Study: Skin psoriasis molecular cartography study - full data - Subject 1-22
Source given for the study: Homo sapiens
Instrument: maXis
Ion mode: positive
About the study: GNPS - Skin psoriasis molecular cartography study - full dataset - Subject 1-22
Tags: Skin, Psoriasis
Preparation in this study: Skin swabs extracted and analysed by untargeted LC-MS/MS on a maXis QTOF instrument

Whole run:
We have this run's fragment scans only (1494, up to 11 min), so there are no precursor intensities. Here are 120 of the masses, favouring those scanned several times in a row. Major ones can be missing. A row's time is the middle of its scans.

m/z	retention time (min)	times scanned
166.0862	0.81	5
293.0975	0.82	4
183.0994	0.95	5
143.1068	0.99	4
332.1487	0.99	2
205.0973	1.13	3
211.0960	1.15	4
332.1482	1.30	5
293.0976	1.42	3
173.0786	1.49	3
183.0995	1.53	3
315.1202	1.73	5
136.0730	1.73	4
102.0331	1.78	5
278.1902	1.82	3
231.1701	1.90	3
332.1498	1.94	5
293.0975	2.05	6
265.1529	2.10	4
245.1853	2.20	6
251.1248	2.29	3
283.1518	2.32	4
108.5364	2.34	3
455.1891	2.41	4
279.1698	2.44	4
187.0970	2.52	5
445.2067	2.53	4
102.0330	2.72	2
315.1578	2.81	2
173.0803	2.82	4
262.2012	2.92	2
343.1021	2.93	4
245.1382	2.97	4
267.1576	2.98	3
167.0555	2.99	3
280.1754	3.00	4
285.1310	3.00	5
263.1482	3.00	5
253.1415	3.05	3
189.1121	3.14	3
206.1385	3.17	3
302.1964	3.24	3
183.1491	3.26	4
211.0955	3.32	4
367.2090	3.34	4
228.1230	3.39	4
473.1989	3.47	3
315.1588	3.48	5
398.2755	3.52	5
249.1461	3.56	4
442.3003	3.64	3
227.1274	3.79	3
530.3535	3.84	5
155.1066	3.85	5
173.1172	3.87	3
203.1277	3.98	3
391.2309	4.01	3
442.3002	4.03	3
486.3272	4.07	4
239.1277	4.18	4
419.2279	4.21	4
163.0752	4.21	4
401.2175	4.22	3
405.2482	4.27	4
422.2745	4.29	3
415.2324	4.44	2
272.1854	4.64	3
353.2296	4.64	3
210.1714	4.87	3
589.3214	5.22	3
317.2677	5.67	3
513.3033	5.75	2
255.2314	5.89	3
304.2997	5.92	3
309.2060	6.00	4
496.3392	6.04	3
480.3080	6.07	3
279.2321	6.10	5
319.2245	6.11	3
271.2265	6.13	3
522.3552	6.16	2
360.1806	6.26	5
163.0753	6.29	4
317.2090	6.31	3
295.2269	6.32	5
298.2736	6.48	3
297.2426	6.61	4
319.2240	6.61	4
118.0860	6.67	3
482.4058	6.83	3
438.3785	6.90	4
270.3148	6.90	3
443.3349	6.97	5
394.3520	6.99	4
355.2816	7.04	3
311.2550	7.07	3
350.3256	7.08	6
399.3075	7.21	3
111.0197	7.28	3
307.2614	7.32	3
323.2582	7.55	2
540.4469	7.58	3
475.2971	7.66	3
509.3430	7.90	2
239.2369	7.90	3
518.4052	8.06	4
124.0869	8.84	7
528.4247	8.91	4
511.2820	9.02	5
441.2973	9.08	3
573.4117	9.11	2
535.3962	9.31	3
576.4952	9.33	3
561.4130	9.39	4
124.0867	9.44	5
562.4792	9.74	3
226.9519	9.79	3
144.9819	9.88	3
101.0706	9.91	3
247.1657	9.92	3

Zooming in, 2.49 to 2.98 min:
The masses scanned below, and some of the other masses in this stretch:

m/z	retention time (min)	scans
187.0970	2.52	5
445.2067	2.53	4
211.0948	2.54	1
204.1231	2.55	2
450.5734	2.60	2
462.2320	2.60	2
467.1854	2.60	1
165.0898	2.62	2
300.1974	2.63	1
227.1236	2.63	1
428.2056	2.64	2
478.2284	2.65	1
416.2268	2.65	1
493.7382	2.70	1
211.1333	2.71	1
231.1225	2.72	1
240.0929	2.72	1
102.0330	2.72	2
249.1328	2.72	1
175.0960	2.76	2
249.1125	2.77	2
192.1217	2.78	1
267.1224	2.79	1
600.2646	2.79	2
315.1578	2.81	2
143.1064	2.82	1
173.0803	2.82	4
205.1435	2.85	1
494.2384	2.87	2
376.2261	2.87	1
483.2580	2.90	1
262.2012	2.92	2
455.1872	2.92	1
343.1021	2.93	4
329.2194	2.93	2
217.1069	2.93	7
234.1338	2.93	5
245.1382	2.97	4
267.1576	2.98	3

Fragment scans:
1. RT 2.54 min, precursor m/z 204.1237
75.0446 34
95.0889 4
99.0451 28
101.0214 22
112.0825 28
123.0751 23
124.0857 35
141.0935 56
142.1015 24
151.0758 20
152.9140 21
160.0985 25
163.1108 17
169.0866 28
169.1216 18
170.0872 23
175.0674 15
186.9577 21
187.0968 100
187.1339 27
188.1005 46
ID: Ion formula probably C9H18NO4+. Much of the strong signal is not assigned to this ion.

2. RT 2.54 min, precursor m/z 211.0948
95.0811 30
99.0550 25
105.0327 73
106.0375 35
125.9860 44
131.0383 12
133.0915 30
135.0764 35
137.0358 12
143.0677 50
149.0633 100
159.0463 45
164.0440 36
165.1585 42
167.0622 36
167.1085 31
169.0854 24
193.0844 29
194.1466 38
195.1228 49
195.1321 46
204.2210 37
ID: Ion formula probably C11H15O4+. A better scan would help confirm this. Much of the strong signal is not assigned to this ion.

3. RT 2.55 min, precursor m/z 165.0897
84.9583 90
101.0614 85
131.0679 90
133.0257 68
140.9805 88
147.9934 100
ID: Ion formula probably C8H14NaO2+. A better scan would help confirm this. Much of the strong signal is not assigned to this ion.

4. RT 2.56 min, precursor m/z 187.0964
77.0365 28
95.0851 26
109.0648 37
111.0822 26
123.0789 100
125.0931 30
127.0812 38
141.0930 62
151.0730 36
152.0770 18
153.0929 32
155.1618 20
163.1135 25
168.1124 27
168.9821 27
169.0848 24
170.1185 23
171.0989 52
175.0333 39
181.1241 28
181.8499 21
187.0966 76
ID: Ion formula probably C9H15O4+. Much of the strong signal is not assigned to this ion.

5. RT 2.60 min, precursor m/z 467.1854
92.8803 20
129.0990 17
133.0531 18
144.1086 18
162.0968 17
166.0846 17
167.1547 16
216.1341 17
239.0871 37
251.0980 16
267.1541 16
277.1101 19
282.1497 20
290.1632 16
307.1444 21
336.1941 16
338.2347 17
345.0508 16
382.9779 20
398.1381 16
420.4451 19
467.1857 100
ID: Ion formula probably C21H32NaO10+. Another ion of the same compound would help confirm this. Much of the strong signal is not assigned to this ion.

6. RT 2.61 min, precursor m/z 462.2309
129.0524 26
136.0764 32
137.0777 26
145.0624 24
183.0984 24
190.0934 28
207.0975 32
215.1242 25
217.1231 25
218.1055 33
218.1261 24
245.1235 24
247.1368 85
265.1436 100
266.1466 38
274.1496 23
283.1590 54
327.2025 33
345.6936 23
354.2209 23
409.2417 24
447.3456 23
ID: Ion formula probably C21H36NO10+. A better scan would help confirm this.

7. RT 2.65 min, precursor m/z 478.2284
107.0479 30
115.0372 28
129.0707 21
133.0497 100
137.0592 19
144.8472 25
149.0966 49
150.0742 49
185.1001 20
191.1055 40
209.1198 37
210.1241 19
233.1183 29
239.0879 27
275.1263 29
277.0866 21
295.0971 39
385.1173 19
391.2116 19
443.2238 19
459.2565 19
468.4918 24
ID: Ion formula C21H36NO11+; adduct and structure open.

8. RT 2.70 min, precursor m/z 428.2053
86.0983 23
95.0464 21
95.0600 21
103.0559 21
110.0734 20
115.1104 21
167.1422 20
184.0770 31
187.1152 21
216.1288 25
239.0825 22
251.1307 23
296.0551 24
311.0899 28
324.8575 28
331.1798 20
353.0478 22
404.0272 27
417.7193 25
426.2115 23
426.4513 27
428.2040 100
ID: Ion formula probably C17H35NO9P+. A better scan would help confirm this.

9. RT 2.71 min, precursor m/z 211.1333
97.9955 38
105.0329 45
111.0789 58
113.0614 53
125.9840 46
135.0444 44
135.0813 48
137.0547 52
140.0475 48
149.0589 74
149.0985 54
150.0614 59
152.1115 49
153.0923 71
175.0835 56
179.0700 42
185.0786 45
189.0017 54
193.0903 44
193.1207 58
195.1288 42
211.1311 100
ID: Likely formula C12H18O3 ([M+H]+, ion C12H19O3+). Much of the strong signal is not assigned to this ion.

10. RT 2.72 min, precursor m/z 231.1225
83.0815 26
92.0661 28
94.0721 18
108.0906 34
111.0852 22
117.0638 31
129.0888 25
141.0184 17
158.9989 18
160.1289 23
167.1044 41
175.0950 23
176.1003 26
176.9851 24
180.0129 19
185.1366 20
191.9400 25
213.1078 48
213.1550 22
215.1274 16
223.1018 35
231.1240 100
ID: Ion formula probably C11H19O5+. A better scan would help confirm this. Much of the strong signal is not assigned to this ion.

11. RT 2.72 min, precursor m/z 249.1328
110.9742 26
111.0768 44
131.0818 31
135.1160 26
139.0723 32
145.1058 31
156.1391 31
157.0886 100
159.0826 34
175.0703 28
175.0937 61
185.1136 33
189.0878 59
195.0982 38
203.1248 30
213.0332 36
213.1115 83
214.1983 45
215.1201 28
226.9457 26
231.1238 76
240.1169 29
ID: Ion formula probably C11H21O6+. Another ion of the same compound would help confirm this. Much of the strong signal is not assigned to this ion.

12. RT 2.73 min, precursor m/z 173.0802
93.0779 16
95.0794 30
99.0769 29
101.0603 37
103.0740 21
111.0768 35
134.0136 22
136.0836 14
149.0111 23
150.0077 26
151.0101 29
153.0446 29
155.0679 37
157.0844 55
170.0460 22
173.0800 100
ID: Ion formula probably C8H13O4+.

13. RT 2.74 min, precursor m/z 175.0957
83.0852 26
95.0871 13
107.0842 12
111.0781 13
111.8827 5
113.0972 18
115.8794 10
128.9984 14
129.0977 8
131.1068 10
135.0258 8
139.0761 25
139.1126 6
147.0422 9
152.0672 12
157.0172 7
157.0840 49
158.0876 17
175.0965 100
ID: Likely formula C8H14O4 ([M+H]+, ion C8H15O4+).

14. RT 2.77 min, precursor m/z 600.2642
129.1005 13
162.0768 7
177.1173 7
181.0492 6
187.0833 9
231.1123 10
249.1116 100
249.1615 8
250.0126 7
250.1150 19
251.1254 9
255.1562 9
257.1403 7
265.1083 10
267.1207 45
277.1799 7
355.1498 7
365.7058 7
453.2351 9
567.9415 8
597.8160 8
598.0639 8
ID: Likely Lyoniresinol 9'-glucoside, COc1cc(C2c3c(cc(OC)c(O)c3OC)CC(CO)C2COC2OC(CO)C(O)C(O)C2O)cc(OC)c1O or a close isomer (C28H38O13, [M+NH4]+). Confidence 0.90. Class: Lignan glycosides.
Annotated peaks:
277.1799: C17H25O3+
267.1207: C14H19O5+
265.1083: C14H17O5+
249.1116: C14H17O4+
181.0492: C9H9O4+
162.0768: C6H12NO4+
Ranked candidates for C28H38O13 [M+NH4]+:
Lyoniresinol 9'-glucoside, COc1cc(C2c3c(cc(OC)c(O)c3OC)CC(CO)C2COC2OC(CO)C(O)C(O)C2O)cc(OC)c1O: 0.32
Lyoniresinol 9-glucoside, COc1cc(C2c3c(cc(OC)c(O)c3OC)CC(COC3OC(CO)C(O)C(O)C3O)C2CO)cc(OC)c1O: 0.16
COc1cc(C2c3c(cc(OC)c(OC)c3O)CC(COC3OC(CO)C(O)C(O)C3O)C2CO)cc(O)c1OC: 0.09
COc1cc(C2c3c(cc(OC)c(OC)c3O)CC(CO)C2COC2OC(CO)C(O)C(O)C2O)cc(OC)c1O: 0.03
other: 0.40

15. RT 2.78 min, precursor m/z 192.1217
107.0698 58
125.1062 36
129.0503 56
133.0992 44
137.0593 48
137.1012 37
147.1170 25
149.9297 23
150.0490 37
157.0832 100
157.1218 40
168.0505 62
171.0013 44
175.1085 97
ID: Ion formula probably C8H18NO4+. A better scan would help confirm this. Much of the strong signal is not assigned to this ion.

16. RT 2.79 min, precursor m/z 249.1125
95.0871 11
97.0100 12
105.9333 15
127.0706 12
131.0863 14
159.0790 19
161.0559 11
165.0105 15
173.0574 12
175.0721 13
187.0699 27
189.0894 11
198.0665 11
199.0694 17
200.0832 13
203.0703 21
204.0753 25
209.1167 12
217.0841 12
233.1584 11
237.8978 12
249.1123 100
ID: Ion formula probably C14H17O4+. Possibly formed in the source. Much of the strong signal is not assigned to this ion.

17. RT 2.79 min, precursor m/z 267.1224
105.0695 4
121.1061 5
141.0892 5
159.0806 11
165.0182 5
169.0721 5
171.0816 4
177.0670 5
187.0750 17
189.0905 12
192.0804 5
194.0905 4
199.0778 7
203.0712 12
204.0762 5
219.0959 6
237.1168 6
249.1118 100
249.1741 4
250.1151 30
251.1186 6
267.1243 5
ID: Ion formula C14H19O5+; adduct and structure open. Possibly formed in the source. Confidence 0.96.
Annotated peaks:
267.1243: precursor
249.1118: C14H17O4+ (H2O lost)
203.0712: C12H11O3+
189.0905: C12H13O2+ (C2H6O3 lost)
187.0750: C12H11O2+
171.0816: C12H11O+
165.0182: C8H5O4+ (C6H14O lost)
159.0806: C11H11O+ (C3H8O4 lost)
105.0695: C8H9+ (C6H10O5 lost)

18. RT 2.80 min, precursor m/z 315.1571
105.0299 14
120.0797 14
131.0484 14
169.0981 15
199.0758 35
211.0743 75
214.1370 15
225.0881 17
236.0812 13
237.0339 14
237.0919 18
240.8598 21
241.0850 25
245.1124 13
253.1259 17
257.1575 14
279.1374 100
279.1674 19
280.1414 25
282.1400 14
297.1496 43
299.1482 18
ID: Mass differences fit 2 H2O to 279.1374, C6H10O4 to 169.0981. Formula: undetermined. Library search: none.

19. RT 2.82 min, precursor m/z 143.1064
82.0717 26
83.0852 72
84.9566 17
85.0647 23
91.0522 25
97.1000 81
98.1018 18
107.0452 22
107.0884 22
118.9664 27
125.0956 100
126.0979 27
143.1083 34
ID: Likely formula C8H14O2 ([M+H]+, ion C8H15O2+). A better scan would help confirm this. Confidence 0.92.
Annotated peaks:
125.0956: C8H13O+ (H2O lost)
97.1000: C7H13+ (CH2O2 lost)
85.0647: C5H9O+ (C3H6O lost)
83.0852: C6H11+ (C2H4O2 lost)
Ranked candidates for C8H14O2 [M+H]+:
gamma-Octanolactone, CCCCC1CCC(=O)O1: 0.09
3,6-Octanedione, CCC(=O)CCC(=O)CC: 0.04
6-methylheptane-2,5-dione, CC(=O)CCC(=O)C(C)C: 0.03
3-methylheptane-2,6-dione, CC(=O)CCC(C)C(C)=O: 0.03
2,5-Octanedione, CCCC(=O)CCC(C)=O: 0.03
other: 0.78

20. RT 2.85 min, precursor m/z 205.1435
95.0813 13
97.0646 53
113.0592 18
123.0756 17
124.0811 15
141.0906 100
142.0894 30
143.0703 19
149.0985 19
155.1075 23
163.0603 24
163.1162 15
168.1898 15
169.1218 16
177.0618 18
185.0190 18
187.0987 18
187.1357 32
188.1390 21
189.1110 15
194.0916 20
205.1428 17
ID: Ion formula probably C10H21O4+.

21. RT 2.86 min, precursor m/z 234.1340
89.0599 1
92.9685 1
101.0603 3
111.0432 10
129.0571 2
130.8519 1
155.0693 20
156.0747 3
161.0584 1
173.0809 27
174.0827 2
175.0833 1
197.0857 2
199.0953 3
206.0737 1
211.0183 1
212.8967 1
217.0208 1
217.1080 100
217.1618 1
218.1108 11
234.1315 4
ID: Ion formula C10H20NO5+; adduct and structure open. Confidence 1.00.
Annotated peaks:
234.1315: precursor
217.1080: C10H17O5+ (NH3 lost)
173.0809: C8H13O4+ (C2H7NO lost)
155.0693: C8H11O3+
111.0432: C6H7O2+

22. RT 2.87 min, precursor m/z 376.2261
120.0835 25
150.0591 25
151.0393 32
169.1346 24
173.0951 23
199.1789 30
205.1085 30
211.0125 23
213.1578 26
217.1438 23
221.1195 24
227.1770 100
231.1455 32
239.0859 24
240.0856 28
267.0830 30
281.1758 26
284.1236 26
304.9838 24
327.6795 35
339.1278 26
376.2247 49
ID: Small ions: 169.1346 C9H17N2O+. Formula: undetermined. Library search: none.

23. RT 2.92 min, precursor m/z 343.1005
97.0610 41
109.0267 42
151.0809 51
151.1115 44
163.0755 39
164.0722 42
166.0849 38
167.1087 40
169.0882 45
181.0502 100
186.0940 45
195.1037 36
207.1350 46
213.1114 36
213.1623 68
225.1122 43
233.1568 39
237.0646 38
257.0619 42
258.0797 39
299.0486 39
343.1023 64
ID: Ion formula probably C15H19O9+. A better scan would help confirm this. Much of the strong signal is not assigned to this ion.

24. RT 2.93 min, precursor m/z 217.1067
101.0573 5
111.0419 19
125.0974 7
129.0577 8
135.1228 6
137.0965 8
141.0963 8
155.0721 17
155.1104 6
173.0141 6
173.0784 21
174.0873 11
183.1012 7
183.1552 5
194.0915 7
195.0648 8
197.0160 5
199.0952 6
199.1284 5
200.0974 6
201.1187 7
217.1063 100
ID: Ion formula C10H17O5+; adduct and structure open. A better scan would help confirm this.

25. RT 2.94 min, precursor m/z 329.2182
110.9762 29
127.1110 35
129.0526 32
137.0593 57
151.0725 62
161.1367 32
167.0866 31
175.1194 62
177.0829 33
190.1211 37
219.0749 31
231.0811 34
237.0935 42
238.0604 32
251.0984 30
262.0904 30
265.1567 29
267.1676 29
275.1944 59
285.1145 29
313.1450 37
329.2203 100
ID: Ion formula probably C15H29N4O4+. A better scan would help confirm this.

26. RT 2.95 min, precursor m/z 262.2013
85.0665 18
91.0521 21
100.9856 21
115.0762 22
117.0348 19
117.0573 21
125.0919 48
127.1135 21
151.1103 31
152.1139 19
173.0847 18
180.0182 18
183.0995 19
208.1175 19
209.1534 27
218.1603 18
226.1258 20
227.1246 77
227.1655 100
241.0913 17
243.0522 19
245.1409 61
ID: Ion formula probably C13H28NO4+. Much of the strong signal is not assigned to this ion.

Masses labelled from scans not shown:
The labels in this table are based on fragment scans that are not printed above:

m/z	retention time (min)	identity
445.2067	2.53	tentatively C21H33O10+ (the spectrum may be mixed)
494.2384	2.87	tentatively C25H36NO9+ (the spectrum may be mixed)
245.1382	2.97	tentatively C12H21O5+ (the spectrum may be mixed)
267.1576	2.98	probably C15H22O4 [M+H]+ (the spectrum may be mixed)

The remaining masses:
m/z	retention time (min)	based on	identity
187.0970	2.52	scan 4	tentatively C9H15O4+ (the spectrum may be mixed)
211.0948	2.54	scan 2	tentatively C11H15O4+ (the spectrum may be mixed)
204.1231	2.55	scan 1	tentatively C9H18NO4+ (the spectrum may be mixed)
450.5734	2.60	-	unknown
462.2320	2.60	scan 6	tentatively C21H36NO10+
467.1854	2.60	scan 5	tentatively C21H32NaO10+ (the spectrum may be mixed)
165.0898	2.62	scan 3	tentatively C8H14NaO2+ (the spectrum may be mixed)
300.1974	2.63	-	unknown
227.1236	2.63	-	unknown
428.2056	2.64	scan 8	tentatively C17H35NO9P+
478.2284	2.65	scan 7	probably C21H36NO11+
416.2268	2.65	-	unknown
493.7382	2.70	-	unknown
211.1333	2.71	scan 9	probably C12H18O3 [M+H]+ (the spectrum may be mixed)
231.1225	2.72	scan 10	tentatively C11H19O5+ (the spectrum may be mixed)
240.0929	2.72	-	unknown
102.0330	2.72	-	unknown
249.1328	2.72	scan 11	tentatively C11H21O6+ (the spectrum may be mixed)
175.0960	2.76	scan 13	probably C8H14O4 [M+H]+
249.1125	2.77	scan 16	tentatively C14H17O4+ (the spectrum may be mixed)
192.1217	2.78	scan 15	tentatively C8H18NO4+ (the spectrum may be mixed)
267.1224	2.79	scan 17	C14H19O5+
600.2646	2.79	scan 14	likely Lyoniresinol 9'-glucoside or an isomer, C28H38O13 [M+NH4]+
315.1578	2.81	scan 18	unknown
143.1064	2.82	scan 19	probably C8H14O2 [M+H]+
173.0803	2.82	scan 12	tentatively C8H13O4+
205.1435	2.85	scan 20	tentatively C10H21O4+
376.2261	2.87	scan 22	unknown
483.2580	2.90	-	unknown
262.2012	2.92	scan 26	tentatively C13H28NO4+ (the spectrum may be mixed)
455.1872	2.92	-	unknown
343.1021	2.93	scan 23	tentatively C15H19O9+ (the spectrum may be mixed)
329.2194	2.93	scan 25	tentatively C15H29N4O4+
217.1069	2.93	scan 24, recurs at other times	probably C10H17O5+ (perhaps background, or a peak's tail)
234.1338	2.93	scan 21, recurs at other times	C10H20NO5+ (perhaps background, or a peak's tail)